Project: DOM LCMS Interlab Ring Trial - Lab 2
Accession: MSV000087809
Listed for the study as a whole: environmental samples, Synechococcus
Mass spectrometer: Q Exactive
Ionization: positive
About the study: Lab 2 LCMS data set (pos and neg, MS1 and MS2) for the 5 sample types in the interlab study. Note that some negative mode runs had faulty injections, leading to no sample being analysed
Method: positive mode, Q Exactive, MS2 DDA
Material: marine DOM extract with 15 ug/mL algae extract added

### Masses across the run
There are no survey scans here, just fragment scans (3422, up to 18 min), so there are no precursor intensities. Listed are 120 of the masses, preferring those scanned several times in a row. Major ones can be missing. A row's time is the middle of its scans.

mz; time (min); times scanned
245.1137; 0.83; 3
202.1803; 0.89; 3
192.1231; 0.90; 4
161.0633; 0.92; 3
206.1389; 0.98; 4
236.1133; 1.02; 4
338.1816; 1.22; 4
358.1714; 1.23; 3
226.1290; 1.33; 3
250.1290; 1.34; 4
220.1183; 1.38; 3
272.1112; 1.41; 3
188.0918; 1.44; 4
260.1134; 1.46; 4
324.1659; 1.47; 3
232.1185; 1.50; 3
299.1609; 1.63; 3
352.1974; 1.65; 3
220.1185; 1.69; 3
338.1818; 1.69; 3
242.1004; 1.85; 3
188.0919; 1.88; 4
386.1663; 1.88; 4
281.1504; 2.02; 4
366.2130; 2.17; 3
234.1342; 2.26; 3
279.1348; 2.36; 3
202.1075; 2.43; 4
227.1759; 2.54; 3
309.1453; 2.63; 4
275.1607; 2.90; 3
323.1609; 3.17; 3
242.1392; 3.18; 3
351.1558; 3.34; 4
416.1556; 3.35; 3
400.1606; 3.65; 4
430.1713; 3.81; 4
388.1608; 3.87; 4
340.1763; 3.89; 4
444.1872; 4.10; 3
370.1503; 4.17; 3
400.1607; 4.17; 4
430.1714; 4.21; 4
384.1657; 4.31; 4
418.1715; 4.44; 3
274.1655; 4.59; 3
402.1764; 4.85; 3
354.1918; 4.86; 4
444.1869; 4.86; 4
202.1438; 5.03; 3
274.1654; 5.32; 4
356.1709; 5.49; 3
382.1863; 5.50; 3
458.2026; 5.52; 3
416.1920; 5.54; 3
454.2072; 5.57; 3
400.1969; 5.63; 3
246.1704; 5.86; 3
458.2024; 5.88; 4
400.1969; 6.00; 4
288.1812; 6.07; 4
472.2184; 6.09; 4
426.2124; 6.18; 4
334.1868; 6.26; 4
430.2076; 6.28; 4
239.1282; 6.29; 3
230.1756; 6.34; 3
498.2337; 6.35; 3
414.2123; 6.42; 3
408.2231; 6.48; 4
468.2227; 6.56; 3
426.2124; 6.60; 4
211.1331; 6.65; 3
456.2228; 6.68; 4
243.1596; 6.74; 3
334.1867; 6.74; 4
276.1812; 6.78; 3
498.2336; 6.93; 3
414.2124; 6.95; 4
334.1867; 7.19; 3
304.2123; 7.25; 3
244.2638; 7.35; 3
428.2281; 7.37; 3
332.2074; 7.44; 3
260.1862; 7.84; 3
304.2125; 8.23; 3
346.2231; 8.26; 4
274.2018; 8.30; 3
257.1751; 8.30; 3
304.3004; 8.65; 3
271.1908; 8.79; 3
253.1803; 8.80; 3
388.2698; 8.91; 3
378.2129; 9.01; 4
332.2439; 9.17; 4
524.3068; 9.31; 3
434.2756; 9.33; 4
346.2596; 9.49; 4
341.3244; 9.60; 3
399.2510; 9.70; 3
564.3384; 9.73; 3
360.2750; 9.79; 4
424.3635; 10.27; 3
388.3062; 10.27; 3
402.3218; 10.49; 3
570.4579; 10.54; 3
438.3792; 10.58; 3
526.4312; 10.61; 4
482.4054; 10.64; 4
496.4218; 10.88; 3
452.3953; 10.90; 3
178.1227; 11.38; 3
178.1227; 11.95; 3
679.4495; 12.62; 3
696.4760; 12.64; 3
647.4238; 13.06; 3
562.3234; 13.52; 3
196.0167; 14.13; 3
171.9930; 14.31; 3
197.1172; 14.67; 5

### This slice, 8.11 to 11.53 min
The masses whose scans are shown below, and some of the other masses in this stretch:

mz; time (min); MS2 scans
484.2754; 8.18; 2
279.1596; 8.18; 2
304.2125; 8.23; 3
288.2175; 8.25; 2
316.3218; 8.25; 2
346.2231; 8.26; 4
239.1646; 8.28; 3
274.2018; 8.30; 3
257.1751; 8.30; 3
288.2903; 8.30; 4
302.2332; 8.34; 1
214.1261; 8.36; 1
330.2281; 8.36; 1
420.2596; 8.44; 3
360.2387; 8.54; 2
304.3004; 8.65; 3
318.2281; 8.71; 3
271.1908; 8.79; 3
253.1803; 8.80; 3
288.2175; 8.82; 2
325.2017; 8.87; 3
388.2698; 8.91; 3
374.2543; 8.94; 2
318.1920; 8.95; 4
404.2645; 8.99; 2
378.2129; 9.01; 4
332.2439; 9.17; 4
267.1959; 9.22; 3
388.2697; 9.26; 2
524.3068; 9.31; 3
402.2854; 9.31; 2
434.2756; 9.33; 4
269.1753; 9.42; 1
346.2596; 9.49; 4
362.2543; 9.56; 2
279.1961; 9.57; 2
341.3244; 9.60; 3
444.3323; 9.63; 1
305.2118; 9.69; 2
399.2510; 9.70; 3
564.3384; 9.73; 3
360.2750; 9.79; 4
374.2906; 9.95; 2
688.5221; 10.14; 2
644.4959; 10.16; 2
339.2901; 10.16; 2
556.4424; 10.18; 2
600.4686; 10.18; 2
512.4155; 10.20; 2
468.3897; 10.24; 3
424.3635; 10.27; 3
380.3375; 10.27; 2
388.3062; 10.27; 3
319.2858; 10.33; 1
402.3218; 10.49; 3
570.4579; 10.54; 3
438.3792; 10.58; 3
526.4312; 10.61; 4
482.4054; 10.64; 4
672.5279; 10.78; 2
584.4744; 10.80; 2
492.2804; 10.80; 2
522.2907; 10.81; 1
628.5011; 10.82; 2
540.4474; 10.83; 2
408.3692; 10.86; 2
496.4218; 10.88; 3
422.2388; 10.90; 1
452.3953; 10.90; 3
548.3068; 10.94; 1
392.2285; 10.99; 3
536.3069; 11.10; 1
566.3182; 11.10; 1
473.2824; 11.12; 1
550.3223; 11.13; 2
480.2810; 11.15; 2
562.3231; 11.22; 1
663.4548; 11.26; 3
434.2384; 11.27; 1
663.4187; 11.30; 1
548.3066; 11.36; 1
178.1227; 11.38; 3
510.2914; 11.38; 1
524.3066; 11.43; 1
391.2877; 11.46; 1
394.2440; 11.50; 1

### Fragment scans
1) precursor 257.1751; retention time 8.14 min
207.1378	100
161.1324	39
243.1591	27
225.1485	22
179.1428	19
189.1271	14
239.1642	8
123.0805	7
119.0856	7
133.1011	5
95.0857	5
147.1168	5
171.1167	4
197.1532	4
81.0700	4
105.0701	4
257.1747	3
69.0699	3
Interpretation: Peaks explained: 207.1378 C13H19O2+, 161.1324 C12H17+. Ion formula C14H25O4+; adduct and structure open.

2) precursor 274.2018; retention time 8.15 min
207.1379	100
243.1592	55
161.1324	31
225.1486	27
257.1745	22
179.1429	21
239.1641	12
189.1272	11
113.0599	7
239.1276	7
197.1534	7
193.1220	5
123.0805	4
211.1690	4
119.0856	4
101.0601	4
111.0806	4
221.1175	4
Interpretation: Ion formula C14H28NO4+; adduct and structure open.

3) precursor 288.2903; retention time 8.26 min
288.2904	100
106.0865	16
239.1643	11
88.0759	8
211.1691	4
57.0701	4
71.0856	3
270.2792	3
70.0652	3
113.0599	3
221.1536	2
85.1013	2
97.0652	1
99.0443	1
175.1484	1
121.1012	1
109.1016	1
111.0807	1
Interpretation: Assigned product ions: 270.2792 C17H36NO+, 85.1013 C6H13+, 71.0856 C5H11+, 57.0701 C4H9+. Ion formula C17H38NO2+; adduct and structure open.

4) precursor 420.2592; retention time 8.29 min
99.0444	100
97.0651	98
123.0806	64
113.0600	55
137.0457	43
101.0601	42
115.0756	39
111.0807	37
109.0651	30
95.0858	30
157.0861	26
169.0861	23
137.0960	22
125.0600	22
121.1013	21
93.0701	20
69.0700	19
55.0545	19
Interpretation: C20H38NO8+; most likely C20H34O8 as [M+NH4]+. No structure assigned.

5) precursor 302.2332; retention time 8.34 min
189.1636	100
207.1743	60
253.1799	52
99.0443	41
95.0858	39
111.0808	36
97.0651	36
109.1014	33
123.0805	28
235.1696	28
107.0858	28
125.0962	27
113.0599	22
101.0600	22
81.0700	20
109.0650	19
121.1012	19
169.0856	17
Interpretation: Ion formula C16H32NO4+; adduct and structure open.

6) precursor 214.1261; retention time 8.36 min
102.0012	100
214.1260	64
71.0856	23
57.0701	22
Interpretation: Best structure, with high confidence: Octhilinone, CCCCCCCCn1sccc1=O (C11H19NOS, [M+H]+).
Chance of each structure for C11H19NOS [M+H]+: 97% Octhilinone, CCCCCCCCn1sccc1=O | 3% something else

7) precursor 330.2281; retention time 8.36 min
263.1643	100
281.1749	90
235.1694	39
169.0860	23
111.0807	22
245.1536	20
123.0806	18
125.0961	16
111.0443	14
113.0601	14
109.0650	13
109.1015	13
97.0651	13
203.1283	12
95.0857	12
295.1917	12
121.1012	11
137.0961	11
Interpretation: Fragments: 281.1749 C16H25O4+, 263.1643 C16H23O3+, 235.1694 C15H23O2+. Ion formula C17H32NO5+; adduct and structure open.

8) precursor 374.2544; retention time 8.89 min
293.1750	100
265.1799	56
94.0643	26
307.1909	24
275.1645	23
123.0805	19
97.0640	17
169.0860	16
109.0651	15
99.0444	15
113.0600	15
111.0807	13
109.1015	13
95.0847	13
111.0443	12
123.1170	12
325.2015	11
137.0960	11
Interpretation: Fragment formulas: 307.1909 C18H27O4+, 293.1750 C17H25O4+, 275.1645 C17H23O3+, 265.1799 C16H25O3+. Ion formula C19H36NO6+; adduct and structure open.

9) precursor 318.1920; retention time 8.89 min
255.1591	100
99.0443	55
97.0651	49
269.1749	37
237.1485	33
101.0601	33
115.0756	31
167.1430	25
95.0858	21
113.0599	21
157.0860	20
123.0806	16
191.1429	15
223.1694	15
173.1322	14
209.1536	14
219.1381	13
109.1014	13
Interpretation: Fragments: 255.1591 C14H23O4+, 237.1485 C14H21O3+, 115.0756 C6H11O2+, 101.0601 C5H9O2+, 99.0443 C5H7O2+, 97.0651 C6H9O+. Tentative composition C15H28NO6+.

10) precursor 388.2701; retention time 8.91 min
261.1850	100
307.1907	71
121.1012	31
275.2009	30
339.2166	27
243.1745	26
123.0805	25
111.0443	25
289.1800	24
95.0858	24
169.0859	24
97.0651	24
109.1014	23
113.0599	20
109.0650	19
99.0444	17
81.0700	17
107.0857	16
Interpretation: Assigned ions: 307.1907 C18H27O4+, 275.2009 C18H27O2+, 261.1850 C17H25O2+. Ion formula C20H38NO6+; adduct and structure open.

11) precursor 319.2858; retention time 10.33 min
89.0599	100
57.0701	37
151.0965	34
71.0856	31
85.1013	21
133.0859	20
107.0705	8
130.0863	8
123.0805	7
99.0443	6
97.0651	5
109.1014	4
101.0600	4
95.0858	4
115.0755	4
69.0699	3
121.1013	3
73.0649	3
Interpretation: Peaks explained: 151.0965 C6H15O4+, 85.1013 C6H13+, 71.0856 C5H11+, 57.0701 C4H9+. Level 2: Triethylene Glycol Monododecyl Ether | C18H38O4 | [M+H]+ | CCCCCCCCCCCCOCCOCCOCCO Branching and double-bond position are not determined by this spectrum.

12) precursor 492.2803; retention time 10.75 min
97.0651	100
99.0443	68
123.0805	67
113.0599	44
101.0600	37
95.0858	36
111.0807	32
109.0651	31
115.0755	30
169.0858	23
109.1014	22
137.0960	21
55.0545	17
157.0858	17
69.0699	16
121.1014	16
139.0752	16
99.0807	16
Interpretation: Small ions: 113.0599 C6H9O2+, 101.0600 C5H9O2+, 99.0443 C5H7O2+, 97.0651 C6H9O+, 95.0858 C7H11+. Tentative formulas, best first: C23H42NO10+ 0.36. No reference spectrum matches. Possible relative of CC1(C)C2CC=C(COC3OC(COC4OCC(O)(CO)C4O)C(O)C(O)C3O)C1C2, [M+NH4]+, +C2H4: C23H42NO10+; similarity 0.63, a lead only.

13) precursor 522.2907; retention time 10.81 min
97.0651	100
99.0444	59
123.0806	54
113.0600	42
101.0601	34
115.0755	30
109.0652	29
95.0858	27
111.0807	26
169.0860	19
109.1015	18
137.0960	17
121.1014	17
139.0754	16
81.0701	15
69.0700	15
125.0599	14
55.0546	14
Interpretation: Small ions: 115.0755 C6H11O2+, 113.0600 C6H9O2+, 101.0601 C5H9O2+, 99.0444 C5H7O2+, 97.0651 C6H9O+. Tentative formulas, best first: C24H44NO11+ 0.32. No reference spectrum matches.

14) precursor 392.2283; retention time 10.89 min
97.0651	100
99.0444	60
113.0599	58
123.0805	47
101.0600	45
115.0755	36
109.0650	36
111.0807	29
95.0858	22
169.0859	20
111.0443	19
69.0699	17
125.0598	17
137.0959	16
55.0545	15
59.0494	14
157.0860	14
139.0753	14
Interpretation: Fragment formulas: 113.0599 C6H9O2+, 99.0444 C5H7O2+, 97.0651 C6H9O+. Tentative composition C18H34NO8+.

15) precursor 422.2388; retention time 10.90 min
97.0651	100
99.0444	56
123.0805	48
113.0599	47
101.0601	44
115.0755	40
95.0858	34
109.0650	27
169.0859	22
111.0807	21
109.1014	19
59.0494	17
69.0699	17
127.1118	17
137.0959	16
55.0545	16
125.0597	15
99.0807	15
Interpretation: Peaks explained: 113.0599 C6H9O2+, 99.0444 C5H7O2+, 97.0651 C6H9O+. C19H36NO9+; most likely C19H32O9 as [M+NH4]+. No structure assigned.

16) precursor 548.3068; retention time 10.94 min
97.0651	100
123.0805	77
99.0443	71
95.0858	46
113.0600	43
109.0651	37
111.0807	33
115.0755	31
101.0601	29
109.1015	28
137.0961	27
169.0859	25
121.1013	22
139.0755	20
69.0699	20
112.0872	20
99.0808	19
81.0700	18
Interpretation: Small ions: 113.0600 C6H9O2+, 109.0651 C7H9O+, 99.0443 C5H7O2+, 97.0651 C6H9O+, 95.0858 C7H11+. Tentative formulas, best first: C26H46NO11+ 0.54. The first would be C26H42O11 as [M+NH4]+. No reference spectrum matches.

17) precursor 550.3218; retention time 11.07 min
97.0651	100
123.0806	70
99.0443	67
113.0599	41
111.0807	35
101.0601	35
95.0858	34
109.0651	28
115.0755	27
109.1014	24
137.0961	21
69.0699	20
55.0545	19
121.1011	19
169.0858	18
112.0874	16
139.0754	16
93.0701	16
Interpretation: Small ions: 113.0599 C6H9O2+, 111.0807 C7H11O+, 101.0601 C5H9O2+, 99.0443 C5H7O2+, 97.0651 C6H9O+. Tentative formulas, best first: C26H48NO11+ 0.28. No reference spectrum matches.

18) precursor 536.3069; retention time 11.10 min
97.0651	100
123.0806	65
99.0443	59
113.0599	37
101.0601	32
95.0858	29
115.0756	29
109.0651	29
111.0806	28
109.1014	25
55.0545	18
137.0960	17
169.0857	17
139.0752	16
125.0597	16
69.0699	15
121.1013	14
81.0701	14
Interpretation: Small ions: 113.0599 C6H9O2+, 101.0601 C5H9O2+, 99.0443 C5H7O2+, 97.0651 C6H9O+, 95.0858 C7H11+. Tentative formulas, best first: C25H46NO11+ 0.76. The first would be C25H42O11 as [M+NH4]+. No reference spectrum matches.

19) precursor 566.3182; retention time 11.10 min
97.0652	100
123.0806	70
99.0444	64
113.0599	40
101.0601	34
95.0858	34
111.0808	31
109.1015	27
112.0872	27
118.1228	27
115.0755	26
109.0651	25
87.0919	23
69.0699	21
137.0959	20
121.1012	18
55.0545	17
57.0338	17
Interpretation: Small ions: 113.0599 C6H9O2+, 101.0601 C5H9O2+, 99.0444 C5H7O2+, 97.0652 C6H9O+, 95.0858 C7H11+. Tentative formulas, best first: C26H48NO12+ 0.89. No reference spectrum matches.

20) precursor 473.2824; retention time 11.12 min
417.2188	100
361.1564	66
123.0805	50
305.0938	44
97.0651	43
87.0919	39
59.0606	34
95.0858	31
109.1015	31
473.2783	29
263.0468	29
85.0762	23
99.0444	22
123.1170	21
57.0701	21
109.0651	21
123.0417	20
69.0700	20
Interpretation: Mass differences fit C4H8 to 417.2188. Small ions: 109.1015 C8H13+, 97.0651 C6H9O+, 95.0858 C7H11+, 87.0919 C4H11N2+, 59.0606 C2H7N2+. No formula scored well. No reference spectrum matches.

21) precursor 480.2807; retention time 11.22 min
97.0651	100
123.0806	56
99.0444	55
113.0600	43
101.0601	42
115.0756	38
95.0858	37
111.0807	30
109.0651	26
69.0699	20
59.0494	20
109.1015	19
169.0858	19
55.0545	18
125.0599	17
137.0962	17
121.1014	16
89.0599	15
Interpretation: Fragments: 99.0444 C5H7O2+, 97.0651 C6H9O+. Tentative composition C22H42NO10+.

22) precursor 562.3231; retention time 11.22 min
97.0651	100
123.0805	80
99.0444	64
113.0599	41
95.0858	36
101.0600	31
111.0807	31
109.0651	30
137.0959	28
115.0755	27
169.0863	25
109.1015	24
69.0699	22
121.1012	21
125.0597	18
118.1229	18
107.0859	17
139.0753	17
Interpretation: Tentative composition C27H48NO11+. This ion alone may not settle the call.

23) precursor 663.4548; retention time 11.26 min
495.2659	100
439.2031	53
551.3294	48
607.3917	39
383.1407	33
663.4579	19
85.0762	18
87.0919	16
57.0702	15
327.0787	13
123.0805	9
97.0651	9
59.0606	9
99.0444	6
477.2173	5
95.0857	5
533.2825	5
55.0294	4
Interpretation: Mass differences fit C4H8 to 607.3917. Likely Tris(2,4-di-tert-butylphenyl)phosphate, CC(C)(C)c1ccc(OP(=O)(Oc2ccc(C(C)(C)C)cc2C(C)(C)C)Oc2ccc(C(C)(C)C)cc2C(C)(C)C)c(C(C)(C)C)c1 or a close isomer (C42H63O4P, [M+H]+).
Chance of each structure for C42H63O4P [M+H]+: 50% Tris(2,4-di-tert-butylphenyl)phosphate, CC(C)(C)c1ccc(OP(=O)(Oc2ccc(C(C)(C)C)cc2C(C)(C)C)Oc2ccc(C(C)(C)C)cc2C(C)(C)C)c(C(C)(C)C)c1 | 7% tris(3,5-ditert-butylphenyl) phosphate, CC(C)(C)c1cc(OP(=O)(Oc2cc(C(C)(C)C)cc(C(C)(C)C)c2)Oc2cc(C(C)(C)C)cc(C(C)(C)C)c2)cc(C(C)(C)C)c1 | 6% tris(2,5-ditert-butylphenyl) phosphate, CC(C)(C)c1ccc(C(C)(C)C)c(OP(=O)(Oc2cc(C(C)(C)C)ccc2C(C)(C)C)Oc2cc(C(C)(C)C)ccc2C(C)(C)C)c1 | 4% tris(3,4-ditert-butylphenyl) phosphate, CC(C)(C)c1ccc(OP(=O)(Oc2ccc(C(C)(C)C)c(C(C)(C)C)c2)Oc2ccc(C(C)(C)C)c(C(C)(C)C)c2)cc1C(C)(C)C | 33% something else

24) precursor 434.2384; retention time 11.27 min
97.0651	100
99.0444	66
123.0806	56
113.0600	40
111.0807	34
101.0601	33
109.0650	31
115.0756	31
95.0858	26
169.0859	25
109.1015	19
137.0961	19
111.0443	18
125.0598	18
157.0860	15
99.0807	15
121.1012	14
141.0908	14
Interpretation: Assigned ions: 113.0600 C6H9O2+, 111.0807 C7H11O+, 109.0650 C7H9O+, 101.0601 C5H9O2+, 99.0444 C5H7O2+, 97.0651 C6H9O+. Tentative composition C20H36NO9+.

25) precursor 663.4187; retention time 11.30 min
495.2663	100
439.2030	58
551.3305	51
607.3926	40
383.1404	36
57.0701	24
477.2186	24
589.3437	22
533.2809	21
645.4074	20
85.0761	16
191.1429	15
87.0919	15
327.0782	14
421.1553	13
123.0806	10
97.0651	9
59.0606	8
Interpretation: Mass differences fit H2O to 645.4074. Small ions: 97.0651 C6H9O+, 87.0919 C4H11N2+, 85.0761 C4H9N2+, 59.0606 C2H7N2+, 57.0701 C4H9+. No formula scored well. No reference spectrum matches.

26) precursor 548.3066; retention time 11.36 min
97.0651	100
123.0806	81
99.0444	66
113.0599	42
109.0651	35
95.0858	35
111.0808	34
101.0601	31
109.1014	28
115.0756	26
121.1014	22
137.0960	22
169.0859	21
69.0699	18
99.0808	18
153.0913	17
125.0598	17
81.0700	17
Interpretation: Small ions: 113.0599 C6H9O2+, 109.0651 C7H9O+, 99.0444 C5H7O2+, 97.0651 C6H9O+, 95.0858 C7H11+. Tentative formulas, best first: C26H46NO11+ 0.49. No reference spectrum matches.

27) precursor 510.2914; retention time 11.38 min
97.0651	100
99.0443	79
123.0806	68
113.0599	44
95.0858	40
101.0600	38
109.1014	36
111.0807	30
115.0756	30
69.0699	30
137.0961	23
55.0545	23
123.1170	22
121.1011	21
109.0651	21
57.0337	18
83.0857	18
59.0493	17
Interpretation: Tentative formulas, best first: C23H44NO11+ 0.80. The first would be C23H40O11 as [M+NH4]+. If C23H44NO11+: assigned ions: 113.0599 C6H9O2+, 99.0443 C5H7O2+, 97.0651 C6H9O+, 95.0858 C7H11+. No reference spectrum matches.

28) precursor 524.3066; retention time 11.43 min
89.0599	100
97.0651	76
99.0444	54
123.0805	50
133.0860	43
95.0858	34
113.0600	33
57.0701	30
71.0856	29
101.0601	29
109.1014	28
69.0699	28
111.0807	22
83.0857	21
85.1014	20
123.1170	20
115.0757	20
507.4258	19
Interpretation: Small ions: 133.0860 C6H13O3+, 99.0444 C5H7O2+, 97.0651 C6H9O+, 95.0858 C7H11+, 89.0599 C4H9O2+. Tentative formulas, best first: C24H46NO11+ 0.41. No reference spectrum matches.

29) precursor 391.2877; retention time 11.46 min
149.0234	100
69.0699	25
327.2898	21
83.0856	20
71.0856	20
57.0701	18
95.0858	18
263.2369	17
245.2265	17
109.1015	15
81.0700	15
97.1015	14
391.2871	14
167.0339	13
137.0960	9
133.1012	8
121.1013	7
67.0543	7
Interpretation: Small ions: 95.0858 C7H11+, 83.0856 C6H11+, 71.0856 C5H11+, 69.0699 C5H9+, 57.0701 C4H9+. Tentative formulas, best first: C21H43O4S+ 0.18. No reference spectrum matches.

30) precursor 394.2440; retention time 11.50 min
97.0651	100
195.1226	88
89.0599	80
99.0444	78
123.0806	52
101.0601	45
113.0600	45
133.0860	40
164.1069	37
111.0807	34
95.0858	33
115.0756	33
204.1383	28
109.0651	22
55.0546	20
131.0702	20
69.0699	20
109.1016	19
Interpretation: Fragment formulas: 195.1226 C8H19O5+, 97.0651 C6H9O+. Tentative composition C18H36NO8+.

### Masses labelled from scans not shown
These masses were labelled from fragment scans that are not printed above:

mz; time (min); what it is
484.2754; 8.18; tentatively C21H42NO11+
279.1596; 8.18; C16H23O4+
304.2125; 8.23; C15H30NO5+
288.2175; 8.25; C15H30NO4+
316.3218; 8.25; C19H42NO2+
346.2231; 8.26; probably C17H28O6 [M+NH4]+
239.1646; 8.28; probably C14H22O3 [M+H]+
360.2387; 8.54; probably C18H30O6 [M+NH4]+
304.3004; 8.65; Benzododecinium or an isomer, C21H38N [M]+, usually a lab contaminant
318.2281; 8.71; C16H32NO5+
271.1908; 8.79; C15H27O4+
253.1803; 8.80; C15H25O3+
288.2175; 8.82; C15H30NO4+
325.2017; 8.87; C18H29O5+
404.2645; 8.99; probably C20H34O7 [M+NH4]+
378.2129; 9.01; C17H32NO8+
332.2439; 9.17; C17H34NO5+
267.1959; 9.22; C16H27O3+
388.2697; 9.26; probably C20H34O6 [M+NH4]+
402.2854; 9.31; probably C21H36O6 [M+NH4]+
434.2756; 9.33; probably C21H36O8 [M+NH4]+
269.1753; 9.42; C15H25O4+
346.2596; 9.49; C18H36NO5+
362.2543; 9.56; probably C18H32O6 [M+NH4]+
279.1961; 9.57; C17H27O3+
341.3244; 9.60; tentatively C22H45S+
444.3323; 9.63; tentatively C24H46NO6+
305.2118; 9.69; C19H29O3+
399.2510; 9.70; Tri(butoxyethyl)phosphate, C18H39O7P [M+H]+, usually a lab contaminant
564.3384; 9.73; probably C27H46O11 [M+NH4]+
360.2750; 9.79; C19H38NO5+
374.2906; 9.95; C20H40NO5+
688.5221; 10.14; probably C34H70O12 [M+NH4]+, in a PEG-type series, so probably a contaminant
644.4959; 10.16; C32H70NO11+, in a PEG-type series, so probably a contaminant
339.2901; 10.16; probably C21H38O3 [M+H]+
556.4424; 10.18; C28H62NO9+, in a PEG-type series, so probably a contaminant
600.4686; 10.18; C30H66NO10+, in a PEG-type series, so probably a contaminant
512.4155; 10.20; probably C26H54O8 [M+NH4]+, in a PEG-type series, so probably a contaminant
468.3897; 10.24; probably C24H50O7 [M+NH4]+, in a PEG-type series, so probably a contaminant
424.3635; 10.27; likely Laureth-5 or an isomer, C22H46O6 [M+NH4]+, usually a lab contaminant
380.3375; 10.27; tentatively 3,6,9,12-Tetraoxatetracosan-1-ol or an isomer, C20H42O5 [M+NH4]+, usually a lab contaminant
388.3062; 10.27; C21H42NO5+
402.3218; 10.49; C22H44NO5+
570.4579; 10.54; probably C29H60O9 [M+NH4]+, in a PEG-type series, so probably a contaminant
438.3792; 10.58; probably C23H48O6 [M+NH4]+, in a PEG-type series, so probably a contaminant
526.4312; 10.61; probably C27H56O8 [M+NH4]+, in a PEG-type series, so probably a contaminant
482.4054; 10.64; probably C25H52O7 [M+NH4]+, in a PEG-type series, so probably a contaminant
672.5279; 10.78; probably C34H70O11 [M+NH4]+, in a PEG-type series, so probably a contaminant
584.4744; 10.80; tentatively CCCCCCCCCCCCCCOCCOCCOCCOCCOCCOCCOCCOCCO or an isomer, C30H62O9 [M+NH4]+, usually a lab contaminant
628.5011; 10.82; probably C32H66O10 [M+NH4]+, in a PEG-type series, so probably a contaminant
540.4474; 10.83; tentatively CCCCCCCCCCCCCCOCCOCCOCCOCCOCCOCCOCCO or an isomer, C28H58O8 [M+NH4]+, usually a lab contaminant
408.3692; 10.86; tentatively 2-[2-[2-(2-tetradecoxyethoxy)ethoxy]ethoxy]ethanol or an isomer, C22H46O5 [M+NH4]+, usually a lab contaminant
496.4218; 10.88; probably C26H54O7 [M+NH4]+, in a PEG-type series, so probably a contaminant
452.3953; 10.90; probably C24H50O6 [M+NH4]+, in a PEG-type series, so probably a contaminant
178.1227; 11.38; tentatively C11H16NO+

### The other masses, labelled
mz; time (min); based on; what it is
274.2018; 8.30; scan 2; C14H28NO4+
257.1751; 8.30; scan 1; C14H25O4+
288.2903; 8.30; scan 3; C17H38NO2+
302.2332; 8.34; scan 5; C16H32NO4+
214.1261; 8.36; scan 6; Octhilinone, C11H19NOS [M+H]+, usually a lab contaminant
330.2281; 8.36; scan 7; C17H32NO5+
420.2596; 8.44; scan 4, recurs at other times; probably C20H34O8 [M+NH4]+ (perhaps background, or a peak's tail)
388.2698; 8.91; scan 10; C20H38NO6+
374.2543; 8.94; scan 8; C19H36NO6+
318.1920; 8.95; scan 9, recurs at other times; tentatively C15H28NO6+ (perhaps background, or a peak's tail)
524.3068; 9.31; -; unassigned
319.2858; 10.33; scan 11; putatively Triethylene Glycol Monododecyl Ether or an isomer, C18H38O4 [M+H]+, usually a lab contaminant
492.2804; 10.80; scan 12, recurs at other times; unassigned (perhaps background, or a peak's tail)
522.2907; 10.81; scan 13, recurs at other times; unassigned (perhaps background, or a peak's tail)
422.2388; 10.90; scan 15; probably C19H32O9 [M+NH4]+
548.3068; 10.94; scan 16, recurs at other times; unassigned (perhaps background, or a peak's tail)
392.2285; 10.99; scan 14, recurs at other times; tentatively C18H34NO8+ (perhaps background, or a peak's tail)
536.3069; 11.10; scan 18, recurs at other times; unassigned (perhaps background, or a peak's tail)
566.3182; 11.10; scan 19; unassigned
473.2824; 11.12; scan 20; unassigned
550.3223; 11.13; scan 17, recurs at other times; unassigned (perhaps background, or a peak's tail)
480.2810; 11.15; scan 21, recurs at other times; tentatively C22H42NO10+ (perhaps background, or a peak's tail)
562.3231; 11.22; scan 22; tentatively C27H48NO11+
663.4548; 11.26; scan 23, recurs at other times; likely Tris(2,4-di-tert-butylphenyl)phosphate or an isomer, C42H63O4P [M+H]+, usually a lab contaminant (perhaps background, or a peak's tail)
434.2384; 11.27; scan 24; tentatively C20H36NO9+
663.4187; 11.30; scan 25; unassigned
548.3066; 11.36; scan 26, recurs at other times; unassigned (perhaps background, or a peak's tail)
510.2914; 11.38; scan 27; unassigned
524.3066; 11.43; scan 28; unassigned
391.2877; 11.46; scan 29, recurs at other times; unassigned (perhaps background, or a peak's tail)
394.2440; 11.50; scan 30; tentatively C18H36NO8+